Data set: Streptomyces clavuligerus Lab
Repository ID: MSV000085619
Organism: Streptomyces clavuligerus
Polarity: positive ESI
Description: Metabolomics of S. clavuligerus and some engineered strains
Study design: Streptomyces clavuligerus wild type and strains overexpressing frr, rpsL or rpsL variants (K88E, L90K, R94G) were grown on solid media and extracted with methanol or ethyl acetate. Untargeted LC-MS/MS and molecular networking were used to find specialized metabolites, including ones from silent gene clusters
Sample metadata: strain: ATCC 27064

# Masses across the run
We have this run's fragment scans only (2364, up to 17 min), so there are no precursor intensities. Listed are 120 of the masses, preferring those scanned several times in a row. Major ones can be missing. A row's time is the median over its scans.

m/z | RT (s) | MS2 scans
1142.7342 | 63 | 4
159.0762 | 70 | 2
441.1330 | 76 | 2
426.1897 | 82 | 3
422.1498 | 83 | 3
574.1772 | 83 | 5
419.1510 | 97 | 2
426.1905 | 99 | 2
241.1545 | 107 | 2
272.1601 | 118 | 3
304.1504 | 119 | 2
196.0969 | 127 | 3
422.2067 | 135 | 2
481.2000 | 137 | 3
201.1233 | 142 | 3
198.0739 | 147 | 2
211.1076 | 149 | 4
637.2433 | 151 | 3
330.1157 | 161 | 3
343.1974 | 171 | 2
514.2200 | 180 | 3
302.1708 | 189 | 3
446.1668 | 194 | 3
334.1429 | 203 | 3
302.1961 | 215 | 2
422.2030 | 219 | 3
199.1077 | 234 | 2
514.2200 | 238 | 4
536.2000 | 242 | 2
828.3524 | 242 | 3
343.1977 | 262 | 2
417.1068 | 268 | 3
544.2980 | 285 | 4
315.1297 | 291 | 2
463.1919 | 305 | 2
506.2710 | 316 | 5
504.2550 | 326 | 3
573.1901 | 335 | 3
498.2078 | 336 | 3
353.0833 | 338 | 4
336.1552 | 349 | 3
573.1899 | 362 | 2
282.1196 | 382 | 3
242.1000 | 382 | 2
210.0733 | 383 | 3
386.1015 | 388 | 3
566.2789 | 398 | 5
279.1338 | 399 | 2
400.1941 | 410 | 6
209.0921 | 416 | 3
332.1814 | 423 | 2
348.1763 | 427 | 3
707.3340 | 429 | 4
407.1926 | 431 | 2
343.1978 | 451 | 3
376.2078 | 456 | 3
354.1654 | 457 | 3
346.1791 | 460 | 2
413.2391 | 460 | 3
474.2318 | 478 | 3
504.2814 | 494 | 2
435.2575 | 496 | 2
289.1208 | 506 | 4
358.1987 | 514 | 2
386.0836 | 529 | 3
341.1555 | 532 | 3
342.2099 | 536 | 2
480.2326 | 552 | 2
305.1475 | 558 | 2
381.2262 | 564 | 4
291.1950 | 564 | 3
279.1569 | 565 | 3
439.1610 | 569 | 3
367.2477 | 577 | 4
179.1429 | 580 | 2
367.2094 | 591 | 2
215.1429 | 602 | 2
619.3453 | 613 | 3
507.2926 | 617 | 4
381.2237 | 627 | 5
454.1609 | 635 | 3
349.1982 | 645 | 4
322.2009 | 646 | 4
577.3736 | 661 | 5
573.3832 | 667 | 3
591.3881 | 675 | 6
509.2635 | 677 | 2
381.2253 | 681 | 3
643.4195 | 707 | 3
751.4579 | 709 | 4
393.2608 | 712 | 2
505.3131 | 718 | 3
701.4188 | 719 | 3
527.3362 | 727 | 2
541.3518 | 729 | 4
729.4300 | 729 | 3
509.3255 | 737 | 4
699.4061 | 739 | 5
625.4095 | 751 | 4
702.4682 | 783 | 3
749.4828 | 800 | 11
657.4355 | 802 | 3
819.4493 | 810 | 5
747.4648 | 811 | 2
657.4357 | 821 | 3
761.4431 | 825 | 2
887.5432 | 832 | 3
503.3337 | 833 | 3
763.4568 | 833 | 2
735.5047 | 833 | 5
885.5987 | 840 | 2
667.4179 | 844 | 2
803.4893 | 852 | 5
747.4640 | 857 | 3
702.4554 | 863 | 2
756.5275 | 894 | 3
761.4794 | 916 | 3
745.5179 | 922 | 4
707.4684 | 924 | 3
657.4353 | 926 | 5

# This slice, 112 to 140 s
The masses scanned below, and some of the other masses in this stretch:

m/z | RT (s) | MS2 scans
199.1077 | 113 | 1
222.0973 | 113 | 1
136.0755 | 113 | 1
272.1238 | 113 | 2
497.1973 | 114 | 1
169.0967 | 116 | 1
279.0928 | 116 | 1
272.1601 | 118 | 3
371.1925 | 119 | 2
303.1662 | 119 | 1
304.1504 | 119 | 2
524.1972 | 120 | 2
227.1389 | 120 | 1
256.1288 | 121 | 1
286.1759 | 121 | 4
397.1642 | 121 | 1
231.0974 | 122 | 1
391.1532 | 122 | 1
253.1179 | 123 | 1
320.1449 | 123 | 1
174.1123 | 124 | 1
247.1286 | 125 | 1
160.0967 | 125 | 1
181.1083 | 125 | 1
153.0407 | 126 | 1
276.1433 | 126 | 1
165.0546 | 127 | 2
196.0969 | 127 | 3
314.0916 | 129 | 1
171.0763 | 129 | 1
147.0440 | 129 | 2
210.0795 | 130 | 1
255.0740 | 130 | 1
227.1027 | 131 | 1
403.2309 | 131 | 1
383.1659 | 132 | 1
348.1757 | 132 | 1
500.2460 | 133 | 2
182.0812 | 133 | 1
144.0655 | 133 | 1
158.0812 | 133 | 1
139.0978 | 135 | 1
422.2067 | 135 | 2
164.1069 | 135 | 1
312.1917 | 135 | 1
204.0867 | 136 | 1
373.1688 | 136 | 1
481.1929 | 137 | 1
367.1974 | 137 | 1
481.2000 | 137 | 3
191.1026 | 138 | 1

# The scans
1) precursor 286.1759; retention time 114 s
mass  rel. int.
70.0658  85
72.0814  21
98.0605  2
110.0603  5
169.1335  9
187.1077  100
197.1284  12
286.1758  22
Tentatively Val-Pro-Ala, CC(NC(=O)C1CCCN1C(=O)C(N)C(C)C)C(=O)O or a related isomer (C13H23N3O4, [M+H]+). Estimated probability 0.50.
Peaks:
- 70.0658 C4H8N+
- 72.0814 C4H10N+
- 110.0603 C6H8NO+ loss of C7H16N2O3
- 169.1335 C9H17N2O+ loss of C4H7NO3
- 187.1077 C8H15N2O3+ loss of C5H9NO
- 197.1284 C10H17N2O2+ loss of C3H7NO2
- 286.1758 C13H24N3O4+ (precursor)

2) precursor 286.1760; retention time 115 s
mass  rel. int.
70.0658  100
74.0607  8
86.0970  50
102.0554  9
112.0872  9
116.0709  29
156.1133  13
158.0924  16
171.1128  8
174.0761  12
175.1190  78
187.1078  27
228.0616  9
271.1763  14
C13H24N3O4+; most likely C13H23N3O4 as [M+H]+. No structure assigned. Estimated probability 0.96.
Peaks:
- 70.0658 C4H8N+
- 74.0607 C3H8NO+
- 86.0970 C5H12N+
- 102.0554 C4H8NO2+ loss of C9H16N2O2
- 112.0872 C5H10N3+ loss of C8H14O4
- 116.0709 C5H10NO2+ loss of C8H14N2O2
- 156.1133 C7H14N3O+ loss of C6H10O3
- 158.0924 C6H12N3O2+ loss of C7H12O2
- 171.1128 C8H15N2O2+ loss of C5H9NO2
- 174.0761 C7H12NO4+ loss of C6H12N2
- 187.1078 C8H15N2O3+ loss of C5H9NO

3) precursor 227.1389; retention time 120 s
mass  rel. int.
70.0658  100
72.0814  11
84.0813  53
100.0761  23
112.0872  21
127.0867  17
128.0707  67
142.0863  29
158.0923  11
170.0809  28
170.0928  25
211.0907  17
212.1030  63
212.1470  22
C11H19N2O3+; most likely C11H18N2O3 as [M+H]+. No structure assigned. Estimated probability 0.76.
Peaks:
- 70.0658 C4H8N+ loss of C7H11NO3
- 72.0814 C4H10N+ loss of C7H9NO3
- 84.0813 C5H10N+ loss of C6H9NO3
- 100.0761 C5H10NO+ loss of C6H9NO2
- 127.0867 C6H11N2O+ loss of C5H8O2
- 128.0707 C6H10NO2+ loss of C5H9NO
- 142.0863 C7H12NO2+ loss of C4H7NO
- 170.0809 C8H12NO3+ loss of C3H7N

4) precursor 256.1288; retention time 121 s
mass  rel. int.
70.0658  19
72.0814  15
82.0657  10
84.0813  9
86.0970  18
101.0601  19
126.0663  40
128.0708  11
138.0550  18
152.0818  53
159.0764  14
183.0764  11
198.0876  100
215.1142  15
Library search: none. Ranked ion formulas (unconfirmed): C11H18N3O4+ 0.68. Top candidate: [M+H]+ of C11H17N3O4. If C11H18N3O4+: fragments: 198.0876 C8H12N3O3+, 183.0764 C8H11N2O3+, 159.0764 C6H11N2O3+, 152.0818 C7H10N3O+, 138.0550 C7H8NO2+, 126.0663 C5H8N3O+, 101.0601 C5H9O2+, 86.0970 C5H12N+, 84.0813 C5H10N+, 82.0657 C5H8N+, 72.0814 C4H10N+, 70.0658 C4H8N+.

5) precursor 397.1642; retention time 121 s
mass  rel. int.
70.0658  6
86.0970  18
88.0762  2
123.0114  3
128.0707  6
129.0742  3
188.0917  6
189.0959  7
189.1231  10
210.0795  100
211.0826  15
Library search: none. No confident formula. By mass alone: 128.0707 C6H10NO2+, 86.0970 C5H12N+. Commonly read as 86.0970 (leucine or isoleucine immonium), though other structures fit.

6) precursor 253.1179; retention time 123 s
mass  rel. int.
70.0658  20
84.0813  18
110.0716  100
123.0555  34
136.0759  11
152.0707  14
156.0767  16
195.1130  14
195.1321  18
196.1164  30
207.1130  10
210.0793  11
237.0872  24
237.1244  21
Tentative composition C12H17N2O4+. This scan alone may not settle the call.

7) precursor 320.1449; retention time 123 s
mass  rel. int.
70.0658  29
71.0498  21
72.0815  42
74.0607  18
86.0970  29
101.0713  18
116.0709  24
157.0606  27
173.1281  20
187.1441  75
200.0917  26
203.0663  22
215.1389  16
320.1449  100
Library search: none. No confident formula. By mass alone: 157.0606 C6H9N2O3+, 116.0709 C5H10NO2+, 101.0713 C4H9N2O+, 86.0970 C5H12N+. Commonly read as 86.0970 (leucine or isoleucine immonium), though other structures fit.

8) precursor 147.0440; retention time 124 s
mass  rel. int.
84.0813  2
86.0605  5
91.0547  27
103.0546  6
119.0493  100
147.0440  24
Composition C9H7O2+; not identified further. Estimated probability 1.00.
Peaks:
- 91.0547 C7H7+ loss of C2O2
- 103.0546 C8H7+ loss of CO2
- 119.0493 C8H7O+ loss of CO
- 147.0440 C9H7O2+ (precursor)

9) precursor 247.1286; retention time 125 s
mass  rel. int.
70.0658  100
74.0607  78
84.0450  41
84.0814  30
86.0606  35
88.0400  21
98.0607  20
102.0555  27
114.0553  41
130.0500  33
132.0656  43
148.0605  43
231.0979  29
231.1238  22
C10H19N2O5+; most likely C10H18N2O5 as [M+H]+. No structure assigned. Estimated probability 0.82. Likely class: Carboxylic acids and derivatives.
Peaks:
- 70.0658 C4H8N+ loss of C6H11NO5
- 74.0607 C3H8NO+ loss of C7H11NO4
- 84.0450 C4H6NO+ loss of C6H13NO4
- 84.0814 C5H10N+ loss of C5H9NO5
- 86.0606 C4H8NO+ loss of C6H11NO4
- 88.0400 C3H6NO2+ loss of C7H13NO3
- 98.0607 C5H8NO+ loss of C5H11NO4
- 102.0555 C4H8NO2+ loss of C6H11NO3
- 114.0553 C5H8NO2+ loss of C5H11NO3
- 130.0500 C5H8NO3+ loss of C5H11NO2
- 132.0656 C5H10NO3+ loss of C5H9NO2
- 148.0605 C5H10NO4+ loss of C5H9NO
- 231.0979 C9H15N2O5+ loss of CH4

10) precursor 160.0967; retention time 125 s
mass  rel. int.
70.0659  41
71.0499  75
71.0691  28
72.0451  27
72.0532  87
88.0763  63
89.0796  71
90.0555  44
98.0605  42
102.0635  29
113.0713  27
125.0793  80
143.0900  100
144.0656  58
C7H14NO3+; most likely C7H13NO3 as [M+H]+. No structure assigned.

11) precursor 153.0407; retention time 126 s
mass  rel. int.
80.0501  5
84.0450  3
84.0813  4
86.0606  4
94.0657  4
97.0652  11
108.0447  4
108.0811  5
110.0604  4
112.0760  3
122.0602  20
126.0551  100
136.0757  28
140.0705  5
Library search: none. No confident formula. By mass alone: 80.0501 C5H6N+.

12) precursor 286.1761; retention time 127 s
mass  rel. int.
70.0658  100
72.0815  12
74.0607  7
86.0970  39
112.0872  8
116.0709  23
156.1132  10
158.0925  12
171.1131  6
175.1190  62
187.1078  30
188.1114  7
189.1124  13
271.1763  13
C13H24N3O4+; most likely C13H23N3O4 as [M+H]+. No structure assigned. Estimated probability 0.98.
Peaks:
- 70.0658 C4H8N+
- 72.0815 C4H10N+
- 74.0607 C3H8NO+
- 86.0970 C5H12N+
- 112.0872 C5H10N3+ loss of C8H14O4
- 116.0709 C5H10NO2+ loss of C8H14N2O2
- 156.1132 C7H14N3O+ loss of C6H10O3
- 158.0925 C6H12N3O2+ loss of C7H12O2
- 171.1131 C8H15N2O2+ loss of C5H9NO2
- 187.1078 C8H15N2O3+ loss of C5H9NO
- 189.1124 C9H17O4+ loss of C4H7N3

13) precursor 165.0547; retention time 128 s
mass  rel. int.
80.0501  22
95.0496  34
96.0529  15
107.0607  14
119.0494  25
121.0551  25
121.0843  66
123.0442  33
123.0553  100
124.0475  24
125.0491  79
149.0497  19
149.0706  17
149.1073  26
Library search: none. No confident formula. Precursor loses C2H2O to 123.0442, CH2O2 to 119.0494. By mass alone: 123.0553 C6H7N2O+, 123.0442 C7H7O2+, 107.0607 C6H7N2+, 95.0496 C6H7O+.

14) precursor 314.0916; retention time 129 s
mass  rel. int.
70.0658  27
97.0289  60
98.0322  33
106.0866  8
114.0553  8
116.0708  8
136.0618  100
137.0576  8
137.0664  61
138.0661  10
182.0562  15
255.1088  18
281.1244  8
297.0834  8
Tentatively 5'-Deoxy-5'-(methylsulfinyl)adenosine, C[S+]([O-])CC1OC(n2cnc3c(N)ncnc32)C(O)C1O or a related isomer (C11H15N5O4S, [M+H]+). Estimated probability 0.68. Likely class: 5'-deoxyribonucleosides.
Possible structures for C11H15N5O4S [M+H]+ (probability):
- 5'-Deoxy-5'-(methylsulfinyl)adenosine, C[S+]([O-])CC1OC(n2cnc3c(N)ncnc32)C(O)C1O: 34%
- other: 66%
Peaks:
- 70.0658 C4H8N+
- 97.0289 C5H5O2+
- 106.0866 C4H12NO2+
- 114.0553 C5H8NO2+
- 116.0708 C5H10NO2+ loss of C6H6N4O2S
- 136.0618 C5H6N5+ loss of C6H10O4S
- 182.0562 C7H8N3O3+ loss of C4H8N2OS
- 255.1088 C10H15N4O4+ loss of CHNS

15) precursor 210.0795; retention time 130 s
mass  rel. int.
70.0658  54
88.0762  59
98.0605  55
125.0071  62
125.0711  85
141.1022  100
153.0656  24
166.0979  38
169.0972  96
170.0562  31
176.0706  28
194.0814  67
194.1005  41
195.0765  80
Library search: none. No confident formula. By mass alone: 88.0762 C4H10NO+.

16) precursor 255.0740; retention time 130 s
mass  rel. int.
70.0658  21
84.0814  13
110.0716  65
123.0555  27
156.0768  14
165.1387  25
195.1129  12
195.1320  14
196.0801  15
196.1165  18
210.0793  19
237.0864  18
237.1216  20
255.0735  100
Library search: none. No confident formula. By mass alone: 156.0768 C6H10N3O2+, 123.0555 C6H7N2O+, 110.0716 C5H8N3+, 84.0814 C5H10N+. Commonly read as 110.0716 (histidine immonium), 84.0814 (lysine or pipecolate immonium), though other structures fit.

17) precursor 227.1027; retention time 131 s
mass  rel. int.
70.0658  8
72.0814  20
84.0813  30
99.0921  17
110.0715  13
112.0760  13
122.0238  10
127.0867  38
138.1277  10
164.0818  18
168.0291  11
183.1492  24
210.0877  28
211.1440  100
Composition C10H15N2O4+; not identified further. This scan alone may not settle the call.

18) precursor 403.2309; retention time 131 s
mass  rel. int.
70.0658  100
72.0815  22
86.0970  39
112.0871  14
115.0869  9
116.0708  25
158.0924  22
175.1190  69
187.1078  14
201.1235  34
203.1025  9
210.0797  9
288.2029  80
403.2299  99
Tentatively aspartylleucylarginine, CC(C)CC(NC(=O)C(N)CC(=O)O)C(=O)NC(CCCN=C(N)N)C(=O)O or a related isomer (C16H30N6O6, [M+H]+). Estimated probability 0.52. Likely class: Polypeptides.
Possible structures for C16H30N6O6 [M+H]+ (probability):
- aspartylleucylarginine, CC(C)CC(NC(=O)C(N)CC(=O)O)C(=O)NC(CCCN=C(N)N)C(=O)O: 29%
- Asp-Ile-Arg, CCC(C)C(NC(=O)C(N)CC(=O)O)C(=O)NC(CCCN=C(N)N)C(=O)O: 10%
- other: 61%
Peaks:
- 70.0658 C4H8N+
- 72.0815 C4H10N+
- 86.0970 C5H12N+
- 112.0871 C5H10N3+
- 115.0869 C5H11N2O+
- 116.0708 C5H10NO2+
- 158.0924 C6H12N3O2+
- 175.1190 C6H15N4O2+
- 187.1078 C8H15N2O3+
- 201.1235 C9H17N2O3+
- 203.1025 C8H15N2O4+
- 288.2029 C12H26N5O3+ loss of C4H5NO3
- 403.2299 C16H31N6O6+ (precursor)

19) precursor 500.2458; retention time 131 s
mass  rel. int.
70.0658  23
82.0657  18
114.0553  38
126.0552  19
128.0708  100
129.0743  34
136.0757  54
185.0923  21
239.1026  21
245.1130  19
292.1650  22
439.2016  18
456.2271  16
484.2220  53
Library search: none. No confident formula. By mass alone: 136.0757 C8H10NO+, 128.0708 C6H10NO2+, 126.0552 C6H8NO2+, 114.0553 C5H8NO2+, 82.0657 C5H8N+. Commonly read as 136.0757 (tyrosine immonium), though other structures fit.

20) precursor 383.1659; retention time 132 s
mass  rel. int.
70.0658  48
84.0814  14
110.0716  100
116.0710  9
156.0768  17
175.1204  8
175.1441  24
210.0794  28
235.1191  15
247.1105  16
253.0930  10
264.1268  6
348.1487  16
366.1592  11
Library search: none. No confident formula. By mass alone: 156.0768 C6H10N3O2+, 116.0710 C5H10NO2+, 110.0716 C5H8N3+, 84.0814 C5H10N+. Commonly read as 110.0716 (histidine immonium), though other structures fit.

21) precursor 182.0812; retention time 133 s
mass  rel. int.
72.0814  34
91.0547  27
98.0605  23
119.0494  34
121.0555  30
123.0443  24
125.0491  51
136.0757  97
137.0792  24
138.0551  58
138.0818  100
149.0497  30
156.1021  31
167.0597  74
C9H12NO3+; most likely C9H11NO3 as [M+H]+. No structure assigned. Much of the strong signal is not assigned to this ion.

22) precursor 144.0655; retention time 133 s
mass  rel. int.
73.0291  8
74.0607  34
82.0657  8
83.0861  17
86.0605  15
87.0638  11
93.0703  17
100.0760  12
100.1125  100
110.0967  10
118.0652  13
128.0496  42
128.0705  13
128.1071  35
Composition C6H10NO3+; not identified further. Much of the strong signal is not assigned to this ion.

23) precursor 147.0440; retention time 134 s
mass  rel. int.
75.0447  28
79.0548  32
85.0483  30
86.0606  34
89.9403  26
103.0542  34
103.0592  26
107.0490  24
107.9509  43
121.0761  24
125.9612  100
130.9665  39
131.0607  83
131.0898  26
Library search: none. No confident formula. Precursor loses CO2 to 103.0542. By mass alone: 107.0490 C7H7O+, 103.0542 C8H7+, 86.0606 C4H8NO+, 79.0548 C6H7+.

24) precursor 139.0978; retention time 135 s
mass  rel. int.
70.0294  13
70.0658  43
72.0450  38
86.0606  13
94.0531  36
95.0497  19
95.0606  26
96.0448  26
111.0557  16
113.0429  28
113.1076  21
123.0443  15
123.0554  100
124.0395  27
Composition C6H11N4+; not identified further. May be an in-source fragment. Much of the strong signal is not assigned to this ion.

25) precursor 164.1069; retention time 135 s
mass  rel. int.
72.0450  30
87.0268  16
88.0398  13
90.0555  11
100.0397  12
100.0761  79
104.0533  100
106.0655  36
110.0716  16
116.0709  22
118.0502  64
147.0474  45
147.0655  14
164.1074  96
Tentative composition C10H14NO+. The call may need more than this one scan.

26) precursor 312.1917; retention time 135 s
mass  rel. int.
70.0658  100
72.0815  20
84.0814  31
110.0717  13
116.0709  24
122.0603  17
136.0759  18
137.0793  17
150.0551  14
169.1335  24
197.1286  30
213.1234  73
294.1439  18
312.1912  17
[M+H]+ of C15H25N3O4; probably Val-pro-pro, CC(C)C(N)C(=O)N1CCCC1C(=O)N1CCCC1C(=O)O or a near isomer. Estimated probability 0.82. Likely class: Polypeptides.
Possible structures for C15H25N3O4 [M+H]+ (probability):
- Val-pro-pro, CC(C)C(N)C(=O)N1CCCC1C(=O)N1CCCC1C(=O)O: 36%
- other: 64%
Peaks:
- 70.0658 C4H8N+
- 72.0815 C4H10N+
- 84.0814 C5H10N+
- 110.0717 C5H8N3+
- 116.0709 C5H10NO2+ loss of C10H16N2O2
- 122.0603 C7H8NO+ loss of C8H18N2O3
- 136.0759 C8H10NO+ loss of C7H16N2O3
- 150.0551 C8H8NO2+ loss of C7H18N2O2
- 169.1335 C9H17N2O+ loss of C6H9NO3
- 197.1286 C10H17N2O2+ loss of C5H9NO2
- 213.1234 C10H17N2O3+ loss of C5H9NO
- 312.1912 C15H26N3O4+ (precursor)

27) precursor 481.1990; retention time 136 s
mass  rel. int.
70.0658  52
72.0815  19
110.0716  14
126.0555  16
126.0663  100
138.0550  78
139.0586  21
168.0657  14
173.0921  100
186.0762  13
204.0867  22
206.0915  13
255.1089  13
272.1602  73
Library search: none. No confident formula. By mass alone: 173.0921 C7H13N2O3+, 168.0657 C8H10NO3+, 138.0550 C7H8NO2+, 126.0663 C5H8N3O+, 126.0555 C6H8NO2+, 110.0716 C5H8N3+.

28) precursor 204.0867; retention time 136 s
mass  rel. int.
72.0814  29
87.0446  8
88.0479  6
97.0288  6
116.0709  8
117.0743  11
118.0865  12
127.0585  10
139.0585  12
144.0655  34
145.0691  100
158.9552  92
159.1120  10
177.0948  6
C8H14NO5+; most likely C8H13NO5 as [M+H]+. No structure assigned. Much of the strong signal is not assigned to this ion.

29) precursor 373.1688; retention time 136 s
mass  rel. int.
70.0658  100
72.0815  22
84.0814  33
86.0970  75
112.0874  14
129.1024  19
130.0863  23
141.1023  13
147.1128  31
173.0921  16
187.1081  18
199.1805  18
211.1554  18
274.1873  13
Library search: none. No confident formula. By mass alone: 173.0921 C7H13N2O3+, 147.1128 C6H15N2O2+, 141.1023 C7H13N2O+, 130.0863 C6H12NO2+, 129.1024 C6H13N2O+, 112.0874 C5H10N3+, 86.0970 C5H12N+, 84.0814 C5H10N+. Commonly read as 86.0970 (leucine or isoleucine immonium), 84.0814 (lysine or pipecolate immonium), though other structures fit.

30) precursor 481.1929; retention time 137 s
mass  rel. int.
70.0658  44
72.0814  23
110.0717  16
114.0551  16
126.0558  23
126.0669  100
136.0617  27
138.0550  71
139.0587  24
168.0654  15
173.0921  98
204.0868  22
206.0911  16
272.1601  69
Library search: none. No confident formula. By mass alone: 173.0921 C7H13N2O3+, 168.0654 C8H10NO3+, 138.0550 C7H8NO2+, 136.0617 C5H6N5+, 114.0551 C5H8NO2+, 110.0717 C5H8N3+. Commonly read as 136.0617 (protonated adenine), 110.0717 (histidine immonium), though other structures fit.

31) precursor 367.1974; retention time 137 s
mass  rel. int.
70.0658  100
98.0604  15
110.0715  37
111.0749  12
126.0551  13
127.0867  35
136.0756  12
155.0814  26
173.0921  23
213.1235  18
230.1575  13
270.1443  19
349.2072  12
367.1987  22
Tentative composition C17H27N4O5+. The call may need more than this one scan. Estimated probability 0.64.
Possible structures for C17H26N4O5 [M+H]+ (probability):
- NCC(=O)N1CCCC1C(=O)N1CCCC1C(=O)N1CCCC1C(=O)O: 39%
- other: 61%
Peaks:
- 70.0658 C4H8N+
- 98.0604 C5H8NO+
- 110.0715 C5H8N3+
- 126.0551 C6H8NO2+
- 127.0867 C6H11N2O+
- 136.0756 C8H10NO+
- 155.0814 C7H11N2O2+
- 173.0921 C7H13N2O3+ loss of C10H14N2O2
- 213.1235 C10H17N2O3+ loss of C7H10N2O2
- 270.1443 C12H20N3O4+ loss of C5H7NO
- 367.1987 C17H27N4O5+ (precursor)

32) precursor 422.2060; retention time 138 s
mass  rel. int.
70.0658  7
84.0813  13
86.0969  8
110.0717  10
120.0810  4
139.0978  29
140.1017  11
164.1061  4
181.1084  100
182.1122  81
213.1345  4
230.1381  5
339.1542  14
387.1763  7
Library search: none. No confident formula. By mass alone: 139.0978 C6H11N4+, 110.0717 C5H8N3+, 86.0969 C5H12N+, 84.0813 C5H10N+.

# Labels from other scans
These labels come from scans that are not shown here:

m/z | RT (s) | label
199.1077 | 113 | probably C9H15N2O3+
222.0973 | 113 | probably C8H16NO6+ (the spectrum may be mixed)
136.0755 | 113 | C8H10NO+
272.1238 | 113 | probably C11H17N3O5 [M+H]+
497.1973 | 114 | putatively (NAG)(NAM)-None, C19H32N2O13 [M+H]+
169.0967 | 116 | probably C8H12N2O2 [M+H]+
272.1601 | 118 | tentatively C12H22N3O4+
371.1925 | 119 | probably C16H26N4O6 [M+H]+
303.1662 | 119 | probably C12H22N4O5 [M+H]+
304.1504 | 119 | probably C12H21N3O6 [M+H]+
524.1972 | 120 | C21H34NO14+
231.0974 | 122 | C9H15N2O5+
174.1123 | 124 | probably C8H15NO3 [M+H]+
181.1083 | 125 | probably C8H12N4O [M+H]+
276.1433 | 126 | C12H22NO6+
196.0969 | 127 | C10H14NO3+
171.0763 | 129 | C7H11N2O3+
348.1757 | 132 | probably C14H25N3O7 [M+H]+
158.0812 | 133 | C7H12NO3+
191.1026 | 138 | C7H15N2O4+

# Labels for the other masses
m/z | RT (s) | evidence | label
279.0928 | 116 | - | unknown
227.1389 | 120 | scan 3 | probably C11H18N2O3 [M+H]+
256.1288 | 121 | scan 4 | unknown
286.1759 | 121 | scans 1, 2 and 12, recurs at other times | tentatively Val-Pro-Ala or an isomer, C13H23N3O4 [M+H]+ (perhaps background, or a peak's tail)
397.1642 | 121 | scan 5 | unknown
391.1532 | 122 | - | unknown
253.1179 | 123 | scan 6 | tentatively C12H17N2O4+
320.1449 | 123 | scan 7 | unknown
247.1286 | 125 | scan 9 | probably C10H18N2O5 [M+H]+
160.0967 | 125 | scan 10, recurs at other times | probably C7H13NO3 [M+H]+ (perhaps background, or a peak's tail)
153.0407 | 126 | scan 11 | unknown
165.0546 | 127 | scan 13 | unknown
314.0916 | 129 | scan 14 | tentatively 5'-Deoxy-5'-(methylsulfinyl)adenosine or an isomer, C11H15N5O4S [M+H]+
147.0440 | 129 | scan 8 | C9H7O2+
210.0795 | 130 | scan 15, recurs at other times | unknown (perhaps background, or a peak's tail)
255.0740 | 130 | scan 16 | unknown
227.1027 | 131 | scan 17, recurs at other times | probably C10H15N2O4+ (perhaps background, or a peak's tail)
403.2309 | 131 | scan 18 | tentatively aspartylleucylarginine or an isomer, C16H30N6O6 [M+H]+
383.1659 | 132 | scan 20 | unknown
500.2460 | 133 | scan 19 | unknown
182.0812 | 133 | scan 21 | probably C9H11NO3 [M+H]+ (the spectrum may be mixed)
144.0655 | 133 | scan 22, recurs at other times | probably C6H10NO3+ (the spectrum may be mixed) (perhaps background, or a peak's tail)
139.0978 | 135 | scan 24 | probably C6H11N4+ (the spectrum may be mixed)
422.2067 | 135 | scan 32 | unknown
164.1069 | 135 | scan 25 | tentatively C10H14NO+
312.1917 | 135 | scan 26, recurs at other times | likely Val-pro-pro or an isomer, C15H25N3O4 [M+H]+ (perhaps background, or a peak's tail)
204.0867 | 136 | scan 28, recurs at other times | probably C8H13NO5 [M+H]+ (the spectrum may be mixed) (perhaps background, or a peak's tail)
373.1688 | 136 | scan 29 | unknown
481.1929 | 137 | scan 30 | unknown
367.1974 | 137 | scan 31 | tentatively C17H27N4O5+
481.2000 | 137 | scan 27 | unknown